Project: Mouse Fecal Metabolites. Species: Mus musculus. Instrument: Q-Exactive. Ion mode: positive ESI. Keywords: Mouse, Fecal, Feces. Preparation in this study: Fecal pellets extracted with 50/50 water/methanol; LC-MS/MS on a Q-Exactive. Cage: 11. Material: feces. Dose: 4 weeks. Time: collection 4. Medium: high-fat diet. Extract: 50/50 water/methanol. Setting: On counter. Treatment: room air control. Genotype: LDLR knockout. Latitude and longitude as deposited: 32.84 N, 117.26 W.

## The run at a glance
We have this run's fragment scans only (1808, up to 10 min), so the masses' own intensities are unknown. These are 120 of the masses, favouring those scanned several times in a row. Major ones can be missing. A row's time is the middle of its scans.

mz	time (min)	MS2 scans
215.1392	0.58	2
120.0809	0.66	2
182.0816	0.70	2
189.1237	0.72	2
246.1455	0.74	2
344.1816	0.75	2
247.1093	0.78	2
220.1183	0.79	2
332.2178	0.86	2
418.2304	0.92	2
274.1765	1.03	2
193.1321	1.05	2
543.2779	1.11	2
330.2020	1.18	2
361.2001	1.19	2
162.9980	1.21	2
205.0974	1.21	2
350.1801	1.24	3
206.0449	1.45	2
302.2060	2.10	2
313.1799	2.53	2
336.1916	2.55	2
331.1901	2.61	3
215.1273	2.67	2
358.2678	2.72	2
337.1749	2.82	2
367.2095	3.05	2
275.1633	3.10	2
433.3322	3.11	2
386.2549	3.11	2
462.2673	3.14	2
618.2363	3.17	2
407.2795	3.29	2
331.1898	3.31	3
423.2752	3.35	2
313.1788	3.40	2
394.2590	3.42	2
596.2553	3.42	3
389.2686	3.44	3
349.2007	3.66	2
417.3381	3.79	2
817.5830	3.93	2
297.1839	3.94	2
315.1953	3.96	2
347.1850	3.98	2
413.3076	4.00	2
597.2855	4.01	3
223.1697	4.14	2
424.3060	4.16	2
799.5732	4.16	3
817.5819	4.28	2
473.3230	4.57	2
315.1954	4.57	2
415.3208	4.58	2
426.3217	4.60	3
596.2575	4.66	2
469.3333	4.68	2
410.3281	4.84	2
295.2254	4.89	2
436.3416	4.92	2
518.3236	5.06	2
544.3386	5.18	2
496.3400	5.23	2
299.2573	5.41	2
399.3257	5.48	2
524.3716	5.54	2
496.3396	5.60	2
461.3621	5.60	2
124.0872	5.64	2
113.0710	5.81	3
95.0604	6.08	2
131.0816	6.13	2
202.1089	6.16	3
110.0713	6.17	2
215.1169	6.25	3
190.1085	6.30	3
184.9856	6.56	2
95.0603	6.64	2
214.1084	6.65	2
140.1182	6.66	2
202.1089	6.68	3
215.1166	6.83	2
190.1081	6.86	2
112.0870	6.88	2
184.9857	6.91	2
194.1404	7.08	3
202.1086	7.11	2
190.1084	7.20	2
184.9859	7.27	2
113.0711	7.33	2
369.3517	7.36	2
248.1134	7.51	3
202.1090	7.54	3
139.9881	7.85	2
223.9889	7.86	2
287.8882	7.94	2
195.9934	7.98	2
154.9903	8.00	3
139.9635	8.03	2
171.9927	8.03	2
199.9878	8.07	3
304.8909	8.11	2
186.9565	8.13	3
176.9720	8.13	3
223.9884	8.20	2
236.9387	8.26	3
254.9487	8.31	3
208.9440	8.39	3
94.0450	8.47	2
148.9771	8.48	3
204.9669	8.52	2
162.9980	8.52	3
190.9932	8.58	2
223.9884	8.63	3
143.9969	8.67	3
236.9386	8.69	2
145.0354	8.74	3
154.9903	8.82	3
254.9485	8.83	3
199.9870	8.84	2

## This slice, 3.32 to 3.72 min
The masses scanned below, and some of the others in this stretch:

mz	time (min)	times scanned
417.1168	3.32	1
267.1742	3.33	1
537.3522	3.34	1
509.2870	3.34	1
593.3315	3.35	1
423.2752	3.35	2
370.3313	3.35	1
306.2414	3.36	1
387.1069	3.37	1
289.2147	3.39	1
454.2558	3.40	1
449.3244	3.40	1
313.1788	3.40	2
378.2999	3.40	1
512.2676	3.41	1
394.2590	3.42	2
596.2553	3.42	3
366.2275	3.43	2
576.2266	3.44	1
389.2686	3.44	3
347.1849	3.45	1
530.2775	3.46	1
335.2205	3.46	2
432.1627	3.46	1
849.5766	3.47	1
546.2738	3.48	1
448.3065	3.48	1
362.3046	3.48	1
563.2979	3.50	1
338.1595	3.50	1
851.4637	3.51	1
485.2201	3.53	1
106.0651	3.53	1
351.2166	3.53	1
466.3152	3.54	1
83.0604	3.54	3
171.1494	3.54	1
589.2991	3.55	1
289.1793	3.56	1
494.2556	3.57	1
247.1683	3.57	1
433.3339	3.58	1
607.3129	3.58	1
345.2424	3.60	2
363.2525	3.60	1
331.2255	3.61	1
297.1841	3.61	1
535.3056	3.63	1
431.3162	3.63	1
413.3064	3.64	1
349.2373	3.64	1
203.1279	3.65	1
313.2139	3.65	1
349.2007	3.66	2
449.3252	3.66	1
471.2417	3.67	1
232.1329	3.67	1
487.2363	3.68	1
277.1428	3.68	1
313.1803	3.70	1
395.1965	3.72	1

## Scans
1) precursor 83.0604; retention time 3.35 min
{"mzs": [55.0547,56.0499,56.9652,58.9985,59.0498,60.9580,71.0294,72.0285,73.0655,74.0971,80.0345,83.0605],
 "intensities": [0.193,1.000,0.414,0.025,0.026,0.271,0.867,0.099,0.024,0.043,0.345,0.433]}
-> Ion formula C4H7N2+; adduct and structure open. This scan alone may not settle the call. Some main peaks are unassigned, so the spectrum may be mixed.

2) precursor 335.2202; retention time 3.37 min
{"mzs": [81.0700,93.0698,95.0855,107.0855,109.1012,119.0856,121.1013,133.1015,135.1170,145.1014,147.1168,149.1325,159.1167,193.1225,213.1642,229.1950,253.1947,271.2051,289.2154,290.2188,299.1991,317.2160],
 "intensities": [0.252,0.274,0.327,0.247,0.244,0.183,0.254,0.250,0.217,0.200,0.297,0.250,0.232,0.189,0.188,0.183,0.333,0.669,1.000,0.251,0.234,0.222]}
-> Likely formula C20H30O4 ([M+H]+, ion C20H31O4+).
Ranked candidates for C20H30O4 [M+H]+:
  Agathic acid, C=C1CCC2C(C)(C(=O)O)CCCC2(C)C1CCC(C)=CC(=O)O (17%)
  C=CC1(C)CC(O)C2(CCC3C(C)(C(=O)O)CCCC3(C)C2=O)C1 (11%)
  CC1(C(=O)O)CCCC2(C)C3CCC4CC3(CCC12)CC4C(=O)O (7%)
  something else (65%)
Peaks:
  81.0700: C6H9+
  93.0698: C7H9+
  95.0855: C7H11+
  107.0855: C8H11+
  109.1012: C8H13+
  119.0856: C9H11+
  121.1013: C9H13+
  133.1015: C10H13+
  135.1170: C10H15+
  145.1014: C11H13+
  147.1168: C11H15+
  149.1325: C11H17+
  159.1167: C12H15+
  193.1225: C12H17O2+
  213.1642: C16H21+
  229.1950: C17H25+
  253.1947: C19H25+
  271.2051: C19H27O+ loss of CH2O2 + H2O
  289.2154: C19H29O2+ loss of CH2O2
  299.1991: C20H27O2+ loss of 2 H2O

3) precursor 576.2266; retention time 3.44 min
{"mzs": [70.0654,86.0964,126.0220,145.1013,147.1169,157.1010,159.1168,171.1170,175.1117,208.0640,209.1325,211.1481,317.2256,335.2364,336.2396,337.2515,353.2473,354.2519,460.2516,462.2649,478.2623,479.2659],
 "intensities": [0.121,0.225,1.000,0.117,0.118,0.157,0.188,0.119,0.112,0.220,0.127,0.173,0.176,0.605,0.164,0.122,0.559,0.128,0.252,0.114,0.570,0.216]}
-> Ion formula C26H42NO9S2+; adduct and structure open. Class: Steroids and steroid derivatives.
Peaks:
  70.0654: C4H8N+
  86.0964: C5H12N+
  126.0220: C2H8NO3S+
  145.1013: C11H13+
  147.1169: C11H15+
  157.1010: C12H13+
  159.1168: C12H15+
  171.1170: C13H15+
  175.1117: C12H15O+
  208.0640: C7H14NO4S+
  209.1325: C16H17+
  211.1481: C16H19+
  317.2256: C24H29+
  335.2364: C24H31O+
  337.2515: C24H33O+
  353.2473: C24H33O2+
  460.2516: C22H38NO9+
  478.2623: C26H40NO5S+ loss of H2O4S

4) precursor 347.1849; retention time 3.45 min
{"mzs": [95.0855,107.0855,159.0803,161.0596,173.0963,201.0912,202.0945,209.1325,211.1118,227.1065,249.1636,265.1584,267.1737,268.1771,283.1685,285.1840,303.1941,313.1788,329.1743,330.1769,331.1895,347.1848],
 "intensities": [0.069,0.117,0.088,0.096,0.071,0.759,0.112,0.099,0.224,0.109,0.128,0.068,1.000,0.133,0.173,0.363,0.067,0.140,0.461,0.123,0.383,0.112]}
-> Ion formula C20H27O5+; adduct and structure open.
Peaks:
  95.0855: C7H11+
  107.0855: C8H11+
  159.0803: C11H11O+
  161.0596: C10H9O2+
  173.0963: C12H13O+
  201.0912: C13H13O2+
  209.1325: C16H17+
  211.1118: C15H15O+
  227.1065: C15H15O2+
  249.1636: C19H21+
  265.1584: C19H21O+
  267.1737: C19H23O+ loss of CH4O4
  283.1685: C19H23O2+ loss of CH2O2 + H2O
  285.1840: C19H25O2+ loss of CH2O3
  303.1941: C19H27O3+ loss of CO2
  329.1743: C20H25O4+ loss of H2O
  347.1848: precursor

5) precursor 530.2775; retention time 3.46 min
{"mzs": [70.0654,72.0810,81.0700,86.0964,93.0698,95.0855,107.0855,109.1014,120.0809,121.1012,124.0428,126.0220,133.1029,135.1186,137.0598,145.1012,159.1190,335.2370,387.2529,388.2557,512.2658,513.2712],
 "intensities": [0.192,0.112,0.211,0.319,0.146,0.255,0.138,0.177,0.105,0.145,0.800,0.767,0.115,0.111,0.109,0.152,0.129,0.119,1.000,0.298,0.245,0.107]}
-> Tentative composition C26H44NO8S+.
Peaks:
  70.0654: C4H8N+
  72.0810: C4H10N+
  81.0700: C6H9+
  86.0964: C5H12N+
  93.0698: C7H9+
  95.0855: C7H11+
  107.0855: C8H11+
  109.1014: C8H13+
  120.0809: C8H10N+
  121.1012: C9H13+
  124.0428: C3H10NO2S+
  126.0220: C2H8NO3S+
  137.0598: C8H9O2+
  145.1012: C11H13+
  335.2370: C24H31O+
  387.2529: C24H35O4+
  512.2658: C26H42NO7S+ loss of H2O

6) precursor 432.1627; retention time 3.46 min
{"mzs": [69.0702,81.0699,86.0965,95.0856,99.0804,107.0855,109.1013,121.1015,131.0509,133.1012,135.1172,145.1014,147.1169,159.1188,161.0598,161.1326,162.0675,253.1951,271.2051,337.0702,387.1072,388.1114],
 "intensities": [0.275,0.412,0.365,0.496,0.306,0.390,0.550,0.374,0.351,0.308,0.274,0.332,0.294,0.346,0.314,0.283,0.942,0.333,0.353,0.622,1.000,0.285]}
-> Tentative composition C22H26NO8+. This scan alone may not settle the call.
Peaks:
  69.0702: C5H9+
  81.0699: C6H9+
  95.0856: C7H11+
  99.0804: C6H11O+
  107.0855: C8H11+
  109.1013: C8H13+
  121.1015: C9H13+
  133.1012: C10H13+
  135.1172: C10H15+
  145.1014: C11H13+
  147.1169: C11H15+
  161.0598: C10H9O2+
  161.1326: C12H17+
  162.0675: C10H10O2+•
  253.1951: C19H25+
  337.0702: C19H13O6+
  387.1072: C20H19O8+ loss of C2H7N

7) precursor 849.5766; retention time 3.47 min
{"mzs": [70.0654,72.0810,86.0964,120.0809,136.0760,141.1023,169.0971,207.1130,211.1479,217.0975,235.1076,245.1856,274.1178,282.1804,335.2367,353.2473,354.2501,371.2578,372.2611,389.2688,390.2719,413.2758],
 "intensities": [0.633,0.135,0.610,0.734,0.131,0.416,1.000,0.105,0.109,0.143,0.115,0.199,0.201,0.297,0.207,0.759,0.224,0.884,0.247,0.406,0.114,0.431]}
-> Small ions: 120.0809 C8H10N+, 86.0964 C5H12N+, 72.0810 C4H10N+, 70.0654 C4H8N+. No formula scored well. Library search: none.

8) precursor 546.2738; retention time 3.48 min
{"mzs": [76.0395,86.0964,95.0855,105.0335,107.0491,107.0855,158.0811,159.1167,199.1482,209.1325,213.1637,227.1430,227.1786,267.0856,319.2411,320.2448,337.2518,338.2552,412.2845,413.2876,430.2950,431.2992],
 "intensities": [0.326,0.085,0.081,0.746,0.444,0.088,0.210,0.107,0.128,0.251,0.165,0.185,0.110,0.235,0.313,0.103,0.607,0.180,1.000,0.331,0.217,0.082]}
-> Tentatively CC(CCC(=O)NCC(=O)O)C1CCC2C3C(O)CC4CC(OS(=O)(=O)O)CCC4(C)C3CC(O)C12C or a related isomer (C26H43NO9S, [M+H]+). Class: Steroids and steroid derivatives.
Ranked candidates for C26H43NO9S [M+H]+:
  CC(CCC(=O)NCC(=O)O)C1CCC2C3C(O)CC4CC(OS(=O)(=O)O)CCC4(C)C3CC(O)C12C (16%)
  CC(CCC(=O)NCC(=O)O)C1CCC2C3C(OS(=O)(=O)O)CC4CC(O)CCC4(C)C3CC(O)C12C (9%)
  something else (75%)
Peaks:
  76.0395: C2H6NO2+
  86.0964: C5H12N+
  95.0855: C7H11+
  105.0335: C7H5O+
  107.0491: C7H7O+
  107.0855: C8H11+
  158.0811: C7H12NO3+
  159.1167: C12H15+
  199.1482: C15H19+
  209.1325: C16H17+
  213.1637: C16H21+
  227.1430: C16H19O+
  227.1786: C17H23+
  319.2411: C24H31+
  337.2518: C24H33O+
  412.2845: C23H40O6+•

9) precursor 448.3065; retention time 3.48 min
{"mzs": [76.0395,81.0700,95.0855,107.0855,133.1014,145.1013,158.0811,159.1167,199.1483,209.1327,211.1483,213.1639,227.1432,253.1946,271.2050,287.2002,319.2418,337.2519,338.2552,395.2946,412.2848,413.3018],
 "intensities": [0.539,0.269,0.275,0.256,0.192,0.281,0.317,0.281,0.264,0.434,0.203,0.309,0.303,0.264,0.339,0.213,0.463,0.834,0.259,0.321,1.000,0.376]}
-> Ion formula C26H42NO5+; adduct and structure open. Class: Steroids and steroid derivatives.
Peaks:
  76.0395: C2H6NO2+
  81.0700: C6H9+
  95.0855: C7H11+
  107.0855: C8H11+
  133.1014: C10H13+
  145.1013: C11H13+
  158.0811: C7H12NO3+
  159.1167: C12H15+
  199.1483: C15H19+
  209.1327: C16H17+
  211.1483: C16H19+
  213.1639: C16H21+
  227.1432: C16H19O+
  253.1946: C19H25+
  271.2050: C19H27O+
  287.2002: C19H27O2+
  319.2418: C24H31+
  337.2519: C24H33O+
  412.2848: C26H38NO3+ loss of 2 H2O

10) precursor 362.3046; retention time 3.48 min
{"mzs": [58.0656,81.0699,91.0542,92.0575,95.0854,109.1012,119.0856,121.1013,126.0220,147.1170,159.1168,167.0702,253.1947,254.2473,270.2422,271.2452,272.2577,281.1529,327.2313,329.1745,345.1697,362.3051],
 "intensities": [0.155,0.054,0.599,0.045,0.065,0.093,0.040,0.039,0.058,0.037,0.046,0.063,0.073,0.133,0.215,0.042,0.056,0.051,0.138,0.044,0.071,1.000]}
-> Tentatively C[N+](C)(CCCCCCCCCCCCCC(=O)O)Cc1ccccc1 or a related isomer (C23H40NO2, [M]+). Class: Benzene and substituted derivatives.
Ranked candidates for C23H40NO2 [M]+:
  C[N+](C)(CCCCCCCCCCCCCC(=O)O)Cc1ccccc1 (43%)
  something else (57%)
Peaks:
  58.0656: C3H8N+
  81.0699: C6H9+
  91.0542: C7H7+
  95.0854: C7H11+
  109.1012: C8H13+
  119.0856: C9H11+
  121.1013: C9H13+
  147.1170: C11H15+
  159.1168: C12H15+
  254.2473: C16H32NO+
  270.2422: C16H32NO2+ loss of C7H8
  272.2577: C16H34NO2+ loss of C7H6
  362.3051: precursor

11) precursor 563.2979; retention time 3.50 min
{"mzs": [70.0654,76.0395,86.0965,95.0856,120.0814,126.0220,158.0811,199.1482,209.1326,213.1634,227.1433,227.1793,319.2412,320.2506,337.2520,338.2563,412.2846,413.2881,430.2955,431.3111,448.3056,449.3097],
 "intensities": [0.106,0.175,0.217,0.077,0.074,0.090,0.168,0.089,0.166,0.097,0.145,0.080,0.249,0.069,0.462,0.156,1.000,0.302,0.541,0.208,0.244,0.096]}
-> Comes out with scan 8, and together they fit one molecule, C26H43NO9S, as [M+H]+ there and [M+NH4]+ here. Tentatively CC(CCC(=O)NCC(=O)O)C1CCC2C3C(O)CC4CC(OS(=O)(=O)O)CCC4(C)C3CC(O)C12C or a related isomer (C26H43NO9S, [M+NH4]+). Class: Steroids and steroid derivatives.
Ranked candidates for C26H43NO9S [M+NH4]+:
  CC(CCC(=O)NCC(=O)O)C1CCC2C3C(O)CC4CC(OS(=O)(=O)O)CCC4(C)C3CC(O)C12C (27%)
  CC(CCC(=O)NCC(=O)O)C1CCC2C3C(OS(=O)(=O)O)CC4CC(O)CCC4(C)C3CC(O)C12C (8%)
  something else (65%)
Peaks:
  70.0654: C4H8N+
  76.0395: C2H6NO2+
  86.0965: C5H12N+
  95.0856: C7H11+
  120.0814: C8H10N+
  126.0220: C2H8NO3S+
  158.0811: C7H12NO3+
  199.1482: C15H19+
  213.1634: C16H21+
  227.1433: C16H19O+
  227.1793: C17H23+
  412.2846: C23H40O6+•
  431.3111: C22H43N2O6+

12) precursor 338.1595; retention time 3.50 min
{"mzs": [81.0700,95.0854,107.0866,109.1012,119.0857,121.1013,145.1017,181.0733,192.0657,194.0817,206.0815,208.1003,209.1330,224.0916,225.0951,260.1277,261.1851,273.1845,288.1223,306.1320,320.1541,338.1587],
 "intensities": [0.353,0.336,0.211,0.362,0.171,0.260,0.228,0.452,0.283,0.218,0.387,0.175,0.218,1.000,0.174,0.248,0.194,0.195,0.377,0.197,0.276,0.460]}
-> Ion formula C17H24NO6+; adduct and structure open.
Peaks:
  81.0700: C6H9+
  95.0854: C7H11+
  107.0866: C8H11+
  109.1012: C8H13+
  119.0857: C9H11+
  121.1013: C9H13+
  145.1017: C11H13+
  181.0733: C9H11NO3+•
  192.0657: C10H10NO3+
  194.0817: C10H12NO3+
  206.0815: C11H12NO3+
  209.1330: C16H17+
  224.0916: C11H14NO4+
  260.1277: C15H18NO3+ loss of C2H6O3
  288.1223: C16H18NO4+
  306.1320: C16H20NO5+ loss of CH4O
  338.1587: precursor

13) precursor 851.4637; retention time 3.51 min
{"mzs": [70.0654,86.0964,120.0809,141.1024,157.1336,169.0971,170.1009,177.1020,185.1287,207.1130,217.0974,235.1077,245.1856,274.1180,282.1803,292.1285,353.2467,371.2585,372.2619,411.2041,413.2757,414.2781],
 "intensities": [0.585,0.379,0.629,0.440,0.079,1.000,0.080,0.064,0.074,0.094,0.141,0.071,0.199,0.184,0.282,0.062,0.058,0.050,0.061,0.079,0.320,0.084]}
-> Ion formula C43H63N8O10+; adduct and structure open.
Peaks:
  70.0654: C4H8N+
  86.0964: C5H12N+
  120.0809: C8H10N+
  141.1024: C7H13N2O+
  157.1336: C8H17N2O+
  169.0971: C8H13N2O2+
  177.1020: C10H13N2O+
  185.1287: C9H17N2O2+
  207.1130: C11H15N2O2+
  217.0974: C12H13N2O2+
  235.1077: C12H15N2O3+
  245.1856: C12H25N2O3+
  274.1180: C14H16N3O3+
  282.1803: C14H24N3O3+
  292.1285: C14H18N3O4+
  371.2585: C24H35O3+
  372.2619: C17H34N5O4+

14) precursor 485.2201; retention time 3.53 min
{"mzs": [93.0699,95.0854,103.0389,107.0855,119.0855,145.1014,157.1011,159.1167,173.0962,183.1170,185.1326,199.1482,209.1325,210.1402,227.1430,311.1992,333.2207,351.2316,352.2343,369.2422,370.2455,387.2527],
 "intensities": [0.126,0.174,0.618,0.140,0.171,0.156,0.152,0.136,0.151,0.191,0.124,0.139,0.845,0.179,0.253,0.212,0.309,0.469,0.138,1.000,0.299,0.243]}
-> Likely formula C24H36O8S ([M+H]+, ion C24H37O8S+). Class: Steroids and steroid derivatives.
Peaks:
  93.0699: C7H9+
  95.0854: C7H11+
  103.0389: C4H7O3+
  107.0855: C8H11+
  119.0855: C9H11+
  145.1014: C11H13+
  157.1011: C12H13+
  159.1167: C12H15+
  173.0962: C12H13O+
  183.1170: C14H15+
  185.1326: C14H17+
  199.1482: C15H19+
  209.1325: C16H17+
  210.1402: C16H18+•
  227.1430: C16H19O+
  311.1992: C21H27O2+
  387.2527: C24H35O4+ loss of H2O4S

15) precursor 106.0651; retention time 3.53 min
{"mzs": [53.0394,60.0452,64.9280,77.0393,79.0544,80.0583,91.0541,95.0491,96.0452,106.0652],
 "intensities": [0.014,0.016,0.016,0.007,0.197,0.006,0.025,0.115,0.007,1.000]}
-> Ion formula C7H8N+; adduct and structure open.
Peaks:
  53.0394: C4H5+ loss of C3H3N
  79.0544: C6H7+ loss of HCN
  106.0652: precursor

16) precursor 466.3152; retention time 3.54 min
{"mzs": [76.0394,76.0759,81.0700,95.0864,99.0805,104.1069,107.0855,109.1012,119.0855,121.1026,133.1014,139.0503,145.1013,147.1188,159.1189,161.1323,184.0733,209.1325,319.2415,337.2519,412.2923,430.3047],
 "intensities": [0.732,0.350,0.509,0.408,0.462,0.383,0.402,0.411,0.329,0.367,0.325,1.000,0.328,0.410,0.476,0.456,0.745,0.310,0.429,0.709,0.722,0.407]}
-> Small ions: 161.1323 C12H17+, 145.1013 C11H13+, 133.1014 C10H13+, 119.0855 C9H11+, 109.1012 C8H13+, 107.0855 C8H11+, 104.1069 C5H14NO+, 95.0864 C7H11+, 81.0700 C6H9+, 76.0759 C3H10NO+, 76.0394 C2H6NO2+. No formula scored well. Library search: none.

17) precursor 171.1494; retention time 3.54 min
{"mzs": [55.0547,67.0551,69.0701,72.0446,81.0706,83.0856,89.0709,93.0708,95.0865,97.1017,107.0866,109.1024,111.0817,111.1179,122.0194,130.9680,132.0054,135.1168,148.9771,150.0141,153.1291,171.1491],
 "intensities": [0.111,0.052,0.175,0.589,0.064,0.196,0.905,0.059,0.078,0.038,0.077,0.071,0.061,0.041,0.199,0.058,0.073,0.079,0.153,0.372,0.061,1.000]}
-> [M+H]+ of C9H18N2O; best candidate, uncertain: 3-Cyclohexyl-1,1-dimethylurea, CN(C)C(=O)NC1CCCCC1.
Ranked candidates for C9H18N2O [M+H]+:
  3-Cyclohexyl-1,1-dimethylurea, CN(C)C(=O)NC1CCCCC1 (61%)
  something else (39%)
Peaks:
  55.0547: C4H7+
  67.0551: C5H7+
  69.0701: C5H9+
  72.0446: C3H6NO+ loss of C6H13N
  81.0706: C6H9+ loss of C3H10N2O
  83.0856: C6H11+ loss of C3H8N2O
  89.0709: C3H9N2O+ loss of C6H10
  93.0708: C7H9+
  95.0865: C7H11+ loss of C2H8N2O
  97.1017: C7H13+ loss of C2H6N2O
  107.0866: C8H11+
  109.1024: C8H13+ loss of CH6N2O
  111.1179: C8H15+ loss of CH4N2O
  171.1491: precursor

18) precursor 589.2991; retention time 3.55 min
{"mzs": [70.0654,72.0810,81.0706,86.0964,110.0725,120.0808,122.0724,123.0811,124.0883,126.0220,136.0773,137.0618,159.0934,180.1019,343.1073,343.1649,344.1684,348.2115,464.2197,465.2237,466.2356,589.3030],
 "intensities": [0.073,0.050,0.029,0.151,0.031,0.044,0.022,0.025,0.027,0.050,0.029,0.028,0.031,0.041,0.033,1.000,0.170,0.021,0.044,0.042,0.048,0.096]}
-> Likely formula C33H40N4O6 ([M+H]+, ion C33H41N4O6+). Class: Tetrapyrroles and derivatives.
Ranked candidates for C33H40N4O6 [M+H]+:
  C=CC1=C(C)C(CC2=NC(=Cc3[nH]c(CC4NC(=O)C(C)=C4CC)c(C)c3CCC(=O)O)C(CCC(=O)O)=C2C)NC1=O (42%)
  something else (58%)
Peaks:
  70.0654: C4H8N+
  72.0810: C4H10N+
  86.0964: C5H12N+
  120.0808: C8H10N+
  180.1019: C10H14NO2+
  343.1649: C19H23N2O4+
  589.3030: precursor

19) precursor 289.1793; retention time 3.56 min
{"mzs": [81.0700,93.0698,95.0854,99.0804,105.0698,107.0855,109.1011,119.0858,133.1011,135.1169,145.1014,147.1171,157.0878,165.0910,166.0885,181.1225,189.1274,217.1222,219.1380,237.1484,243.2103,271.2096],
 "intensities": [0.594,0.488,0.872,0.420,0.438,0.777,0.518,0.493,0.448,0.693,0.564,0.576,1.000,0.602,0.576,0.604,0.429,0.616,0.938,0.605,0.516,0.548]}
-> Small ions: 147.1171 C11H15+, 145.1014 C11H13+, 135.1169 C10H15+, 133.1011 C10H13+, 119.0858 C9H11+, 109.1011 C8H13+, 107.0855 C8H11+, 105.0698 C8H9+, 95.0854 C7H11+, 93.0698 C7H9+, 81.0700 C6H9+. No formula scored well. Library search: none.

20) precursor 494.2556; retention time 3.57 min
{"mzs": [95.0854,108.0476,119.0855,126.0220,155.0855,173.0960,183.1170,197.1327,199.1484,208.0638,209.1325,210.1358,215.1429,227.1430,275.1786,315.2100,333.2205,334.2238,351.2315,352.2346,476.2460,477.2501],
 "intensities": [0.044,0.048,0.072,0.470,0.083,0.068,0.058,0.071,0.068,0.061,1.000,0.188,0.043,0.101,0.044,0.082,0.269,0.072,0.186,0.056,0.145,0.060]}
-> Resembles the [M+H]+ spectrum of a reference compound (CC(CCC(=O)NCCS(=O)(=O)O)C1CCC2C3C=CC4CC(=O)CCC4(C)C3CC(O)C12C, m/z 496.2727); the precursor differs by -H2. (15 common, 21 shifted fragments) So [M+H]+ of C26H39NO6S. The scaffold is a hypothesis.
Peaks:
  95.0854: C7H11+
  119.0855: C9H11+
  126.0220: C2H8NO3S+
  155.0855: C12H11+
  173.0960: C12H13O+
  183.1170: C14H15+
  197.1327: C15H17+
  199.1484: C15H19+
  208.0638: C7H14NO4S+
  209.1325: C16H17+
  215.1429: C15H19O+
  227.1430: C16H19O+
  315.2100: C24H27+
  333.2205: C24H29O+
  351.2315: C24H31O2+
  476.2460: C26H38NO5S+ loss of H2O

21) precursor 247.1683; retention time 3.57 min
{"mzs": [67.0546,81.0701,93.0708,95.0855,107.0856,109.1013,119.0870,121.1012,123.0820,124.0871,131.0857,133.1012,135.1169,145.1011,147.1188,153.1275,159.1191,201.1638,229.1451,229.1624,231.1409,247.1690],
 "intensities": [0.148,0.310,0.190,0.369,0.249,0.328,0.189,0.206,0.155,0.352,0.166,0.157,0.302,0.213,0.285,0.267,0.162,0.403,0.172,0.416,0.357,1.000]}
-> Ion formula C16H23O2+; adduct and structure open.
Peaks:
  67.0546: C5H7+
  81.0701: C6H9+
  93.0708: C7H9+
  95.0855: C7H11+
  107.0856: C8H11+
  109.1013: C8H13+
  121.1012: C9H13+
  131.0857: C10H11+
  133.1012: C10H13+
  135.1169: C10H15+
  145.1011: C11H13+
  153.1275: C10H17O+ loss of C6H6O
  201.1638: C15H21+ loss of CH2O2
  247.1690: precursor

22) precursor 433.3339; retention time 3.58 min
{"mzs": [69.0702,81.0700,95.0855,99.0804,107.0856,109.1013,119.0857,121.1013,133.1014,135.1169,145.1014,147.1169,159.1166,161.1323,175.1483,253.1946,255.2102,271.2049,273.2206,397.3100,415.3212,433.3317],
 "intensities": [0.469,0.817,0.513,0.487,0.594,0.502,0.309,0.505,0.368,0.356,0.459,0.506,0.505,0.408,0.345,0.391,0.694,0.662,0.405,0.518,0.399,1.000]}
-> Small ions: 161.1323 C12H17+, 159.1166 C12H15+, 147.1169 C11H15+, 145.1014 C11H13+, 135.1169 C10H15+, 133.1014 C10H13+, 121.1013 C9H13+, 119.0857 C9H11+, 109.1013 C8H13+, 107.0856 C8H11+, 95.0855 C7H11+, 81.0700 C6H9+, 69.0702 C5H9+. No formula scored well. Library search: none.

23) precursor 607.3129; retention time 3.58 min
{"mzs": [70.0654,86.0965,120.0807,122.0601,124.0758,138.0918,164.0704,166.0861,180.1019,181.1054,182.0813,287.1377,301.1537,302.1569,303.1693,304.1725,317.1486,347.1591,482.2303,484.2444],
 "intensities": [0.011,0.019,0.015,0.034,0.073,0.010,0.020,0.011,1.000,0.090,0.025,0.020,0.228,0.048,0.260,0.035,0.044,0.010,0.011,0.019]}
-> Tentative composition C33H43N4O7+. Class: Tetrapyrroles and derivatives.
Peaks:
  124.0758: C7H10NO+
  180.1019: C10H14NO2+
  301.1537: C17H21N2O3+
  303.1693: C17H23N2O3+
  317.1486: C17H21N2O4+

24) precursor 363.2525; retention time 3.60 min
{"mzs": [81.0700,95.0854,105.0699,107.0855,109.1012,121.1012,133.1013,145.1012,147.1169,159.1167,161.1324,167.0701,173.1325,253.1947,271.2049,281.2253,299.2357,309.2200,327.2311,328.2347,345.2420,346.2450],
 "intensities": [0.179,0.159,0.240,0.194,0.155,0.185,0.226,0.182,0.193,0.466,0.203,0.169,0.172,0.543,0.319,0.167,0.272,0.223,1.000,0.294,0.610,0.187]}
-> Likely formula C22H34O4 ([M+H]+, ion C22H35O4+). Class: Steroids and steroid derivatives.
Ranked candidates:
  Dinorhyocholic acid, CC(C(=O)O)C1CCC2C3C(O)C(O)C4CC(O)CCC4(C)C3CCC12C as [M+H-H2O]+ (12%)
  CC1C(=O)OC2CC3C4CCC5CC(O)C(O)CC5(C)C4CCC3(C)C21 as [M+H]+ (9%)
  CC(C(=O)O)C1CCC2C3CCC4CC(O)CCC4(C)C3C(=O)CC12C as [M+H]+ (8%)
  Dinoravicholic acid, CC(C(=O)O)C1C(O)CC2C3C(O)CC4CC(O)CCC4(C)C3CCC21C as [M+H-H2O]+ (7%)
  something else (64%)
Peaks:
  81.0700: C6H9+
  95.0854: C7H11+
  105.0699: C8H9+
  107.0855: C8H11+
  109.1012: C8H13+
  121.1012: C9H13+
  133.1013: C10H13+
  145.1012: C11H13+
  147.1169: C11H15+
  159.1167: C12H15+
  161.1324: C12H17+
  167.0701: C9H11O3+
  173.1325: C13H17+
  253.1947: C19H25+
  271.2049: C19H27O+ loss of C3H8O3
  281.2253: C21H29+
  299.2357: C21H31O+ loss of CH2O2 + H2O
  309.2200: C22H29O+ loss of 3 H2O
  327.2311: C22H31O2+ loss of 2 H2O
  345.2420: C22H33O3+ loss of H2O

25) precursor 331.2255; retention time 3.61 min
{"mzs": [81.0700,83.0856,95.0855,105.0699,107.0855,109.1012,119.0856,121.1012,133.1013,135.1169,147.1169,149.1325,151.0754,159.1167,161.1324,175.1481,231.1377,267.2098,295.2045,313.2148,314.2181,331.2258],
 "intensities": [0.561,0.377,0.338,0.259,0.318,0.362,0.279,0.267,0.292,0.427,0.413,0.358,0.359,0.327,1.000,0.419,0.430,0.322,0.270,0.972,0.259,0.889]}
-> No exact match. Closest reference: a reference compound, CC(CC(=O)O)C1CCC2C3CC(O)C4CC(O)CCC4(C)C3CCC12C ([M+H-H2O]+ 361.2737), shifted by -30.0470 (-C2H6). 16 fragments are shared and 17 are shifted. Ion formula C21H31O3+. The formula is firmer than the structure.
Peaks:
  95.0855: C7H11+
  105.0699: C8H9+
  107.0855: C8H11+
  109.1012: C8H13+
  119.0856: C9H11+
  121.1012: C9H13+
  133.1013: C10H13+
  135.1169: C10H15+
  147.1169: C11H15+
  149.1325: C11H17+
  151.0754: C9H11O2+
  159.1167: C12H15+
  161.1324: C12H17+
  175.1481: C13H19+
  231.1377: C15H19O2+
  295.2045: C21H27O+ loss of 2 H2O
  313.2148: C21H29O2+ loss of H2O
  331.2258: precursor

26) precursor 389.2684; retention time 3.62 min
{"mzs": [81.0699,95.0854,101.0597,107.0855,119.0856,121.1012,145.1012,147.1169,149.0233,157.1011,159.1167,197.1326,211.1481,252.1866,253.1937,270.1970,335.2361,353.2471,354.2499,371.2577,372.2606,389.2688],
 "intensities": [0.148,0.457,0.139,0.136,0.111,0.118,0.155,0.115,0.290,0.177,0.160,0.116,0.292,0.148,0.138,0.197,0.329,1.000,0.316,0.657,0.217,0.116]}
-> Ion formula C24H37O4+; adduct and structure open. Class: Steroids and steroid derivatives.
Peaks:
  81.0699: C6H9+
  95.0854: C7H11+
  101.0597: C5H9O2+
  107.0855: C8H11+
  119.0856: C9H11+
  121.1012: C9H13+
  145.1012: C11H13+
  147.1169: C11H15+
  149.0233: C8H5O3+
  157.1011: C12H13+
  159.1167: C12H15+
  197.1326: C15H17+
  211.1481: C16H19+
  252.1866: C19H24+•
  253.1937: C19H25+
  270.1970: C19H26O+•
  335.2361: C24H31O+ loss of 3 H2O
  353.2471: C24H33O2+ loss of 2 H2O
  371.2577: C24H35O3+ loss of H2O
  389.2688: precursor

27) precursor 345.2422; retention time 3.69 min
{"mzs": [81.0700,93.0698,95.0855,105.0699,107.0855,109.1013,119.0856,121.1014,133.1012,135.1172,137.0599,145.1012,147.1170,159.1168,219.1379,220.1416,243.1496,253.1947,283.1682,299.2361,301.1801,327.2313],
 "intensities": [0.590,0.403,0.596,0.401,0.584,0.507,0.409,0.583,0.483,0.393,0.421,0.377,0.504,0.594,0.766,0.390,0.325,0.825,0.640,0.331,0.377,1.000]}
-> Appears at about the same time as scan 24, and together they fit one molecule, C22H34O4, as [M+H]+ there and [M+H-H2O]+ here. So this ion is probably C22H33O3+.
Peaks:
  81.0700: C6H9+
  93.0698: C7H9+
  95.0855: C7H11+
  105.0699: C8H9+
  107.0855: C8H11+
  109.1013: C8H13+
  119.0856: C9H11+
  121.1014: C9H13+
  133.1012: C10H13+
  135.1172: C10H15+
  137.0599: C8H9O2+
  145.1012: C11H13+
  147.1170: C11H15+
  159.1168: C12H15+
  219.1379: C14H19O2+
  253.1947: C19H25+ loss of C3H8O3
  283.1682: C19H23O2+
  299.2361: C21H31O+ loss of CH2O2
  301.1801: C19H25O3+ loss of C3H8
  327.2313: C22H31O2+ loss of H2O

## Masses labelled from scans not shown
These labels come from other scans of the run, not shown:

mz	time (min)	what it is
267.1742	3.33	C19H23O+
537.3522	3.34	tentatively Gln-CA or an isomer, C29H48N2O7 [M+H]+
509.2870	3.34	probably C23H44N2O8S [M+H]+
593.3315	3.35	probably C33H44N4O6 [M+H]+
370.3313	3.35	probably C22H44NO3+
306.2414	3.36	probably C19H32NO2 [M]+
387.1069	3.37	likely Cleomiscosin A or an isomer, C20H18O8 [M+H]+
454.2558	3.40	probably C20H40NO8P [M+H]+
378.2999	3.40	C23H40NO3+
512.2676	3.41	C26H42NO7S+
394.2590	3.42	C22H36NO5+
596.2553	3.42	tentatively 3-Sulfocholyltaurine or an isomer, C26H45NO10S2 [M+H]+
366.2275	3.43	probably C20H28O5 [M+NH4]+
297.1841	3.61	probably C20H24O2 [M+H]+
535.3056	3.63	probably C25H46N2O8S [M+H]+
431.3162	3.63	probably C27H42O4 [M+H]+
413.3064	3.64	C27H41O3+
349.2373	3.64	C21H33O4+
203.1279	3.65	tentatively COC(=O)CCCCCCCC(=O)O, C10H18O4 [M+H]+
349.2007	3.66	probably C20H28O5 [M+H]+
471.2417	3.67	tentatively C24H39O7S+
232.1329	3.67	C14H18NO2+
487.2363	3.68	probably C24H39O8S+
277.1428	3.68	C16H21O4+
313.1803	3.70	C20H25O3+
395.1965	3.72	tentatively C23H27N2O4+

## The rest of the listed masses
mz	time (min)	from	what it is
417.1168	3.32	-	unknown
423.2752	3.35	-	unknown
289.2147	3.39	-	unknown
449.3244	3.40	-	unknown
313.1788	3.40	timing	probably [M+H-2H2O]+ of the molecule that gives 366.2275 (C20H28O5)
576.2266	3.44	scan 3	C26H42NO9S2+
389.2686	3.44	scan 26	C24H37O4+
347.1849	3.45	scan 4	C20H27O5+
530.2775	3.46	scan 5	tentatively C26H44NO8S+
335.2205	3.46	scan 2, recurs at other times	probably C20H30O4 [M+H]+ (perhaps background, or a peak's tail)
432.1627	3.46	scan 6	tentatively C22H26NO8+
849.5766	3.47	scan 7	unknown
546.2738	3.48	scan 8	tentatively CC(CCC(=O)NCC(=O)O)C1CCC2C3C(O)CC4CC(OS(=O)(=O)O)CCC4(C)C3CC(O)C12C or an isomer, C26H43NO9S [M+H]+
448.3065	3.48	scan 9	C26H42NO5+
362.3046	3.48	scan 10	tentatively C[N+](C)(CCCCCCCCCCCCCC(=O)O)Cc1ccccc1 or an isomer, C23H40NO2 [M]+
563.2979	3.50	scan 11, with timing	probably [M+NH4]+ of the molecule that gives 546.2738 (C26H43NO9S)
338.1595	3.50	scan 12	C17H24NO6+
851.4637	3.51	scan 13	C43H63N8O10+
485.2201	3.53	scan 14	probably C24H36O8S [M+H]+
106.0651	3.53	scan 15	C7H8N+
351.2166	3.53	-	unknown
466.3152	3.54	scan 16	unknown
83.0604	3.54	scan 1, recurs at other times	probably C4H7N2+ (the spectrum may be mixed) (perhaps background, or a peak's tail)
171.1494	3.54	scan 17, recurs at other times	tentatively 3-Cyclohexyl-1,1-dimethylurea, C9H18N2O [M+H]+ (perhaps background, or a peak's tail)
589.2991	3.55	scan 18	probably C33H40N4O6 [M+H]+
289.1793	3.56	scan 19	unknown
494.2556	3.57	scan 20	probably C26H39NO6S [M+H]+
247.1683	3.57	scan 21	C16H23O2+
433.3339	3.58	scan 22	unknown
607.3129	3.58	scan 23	tentatively C33H43N4O7+
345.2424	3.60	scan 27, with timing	probably [M+H-H2O]+ of the molecule that gives 363.2525 (C22H34O4)
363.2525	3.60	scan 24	probably C22H34O4 [M+H]+
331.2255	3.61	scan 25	C21H31O3+
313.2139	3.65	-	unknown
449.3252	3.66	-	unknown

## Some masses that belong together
- At 3.43 min, 2 masses probably come from one molecule, C20H28O5: 366.2275 [M+NH4]+ and 313.1788 [M+H-2H2O]+.
- At 3.48 min, 2 masses probably come from one molecule, tentatively CC(CCC(=O)NCC(=O)O)C1CCC2C3C(O)CC4CC(OS(=O)(=O)O)CCC4(C)C3CC(O)C12C or an isomer (C26H43NO9S): 546.2738 [M+H]+ and 563.2979 [M+NH4]+.
- At 3.60 min, 2 masses probably come from one molecule, C22H34O4: 363.2525 [M+H]+ and 345.2424 [M+H-H2O]+.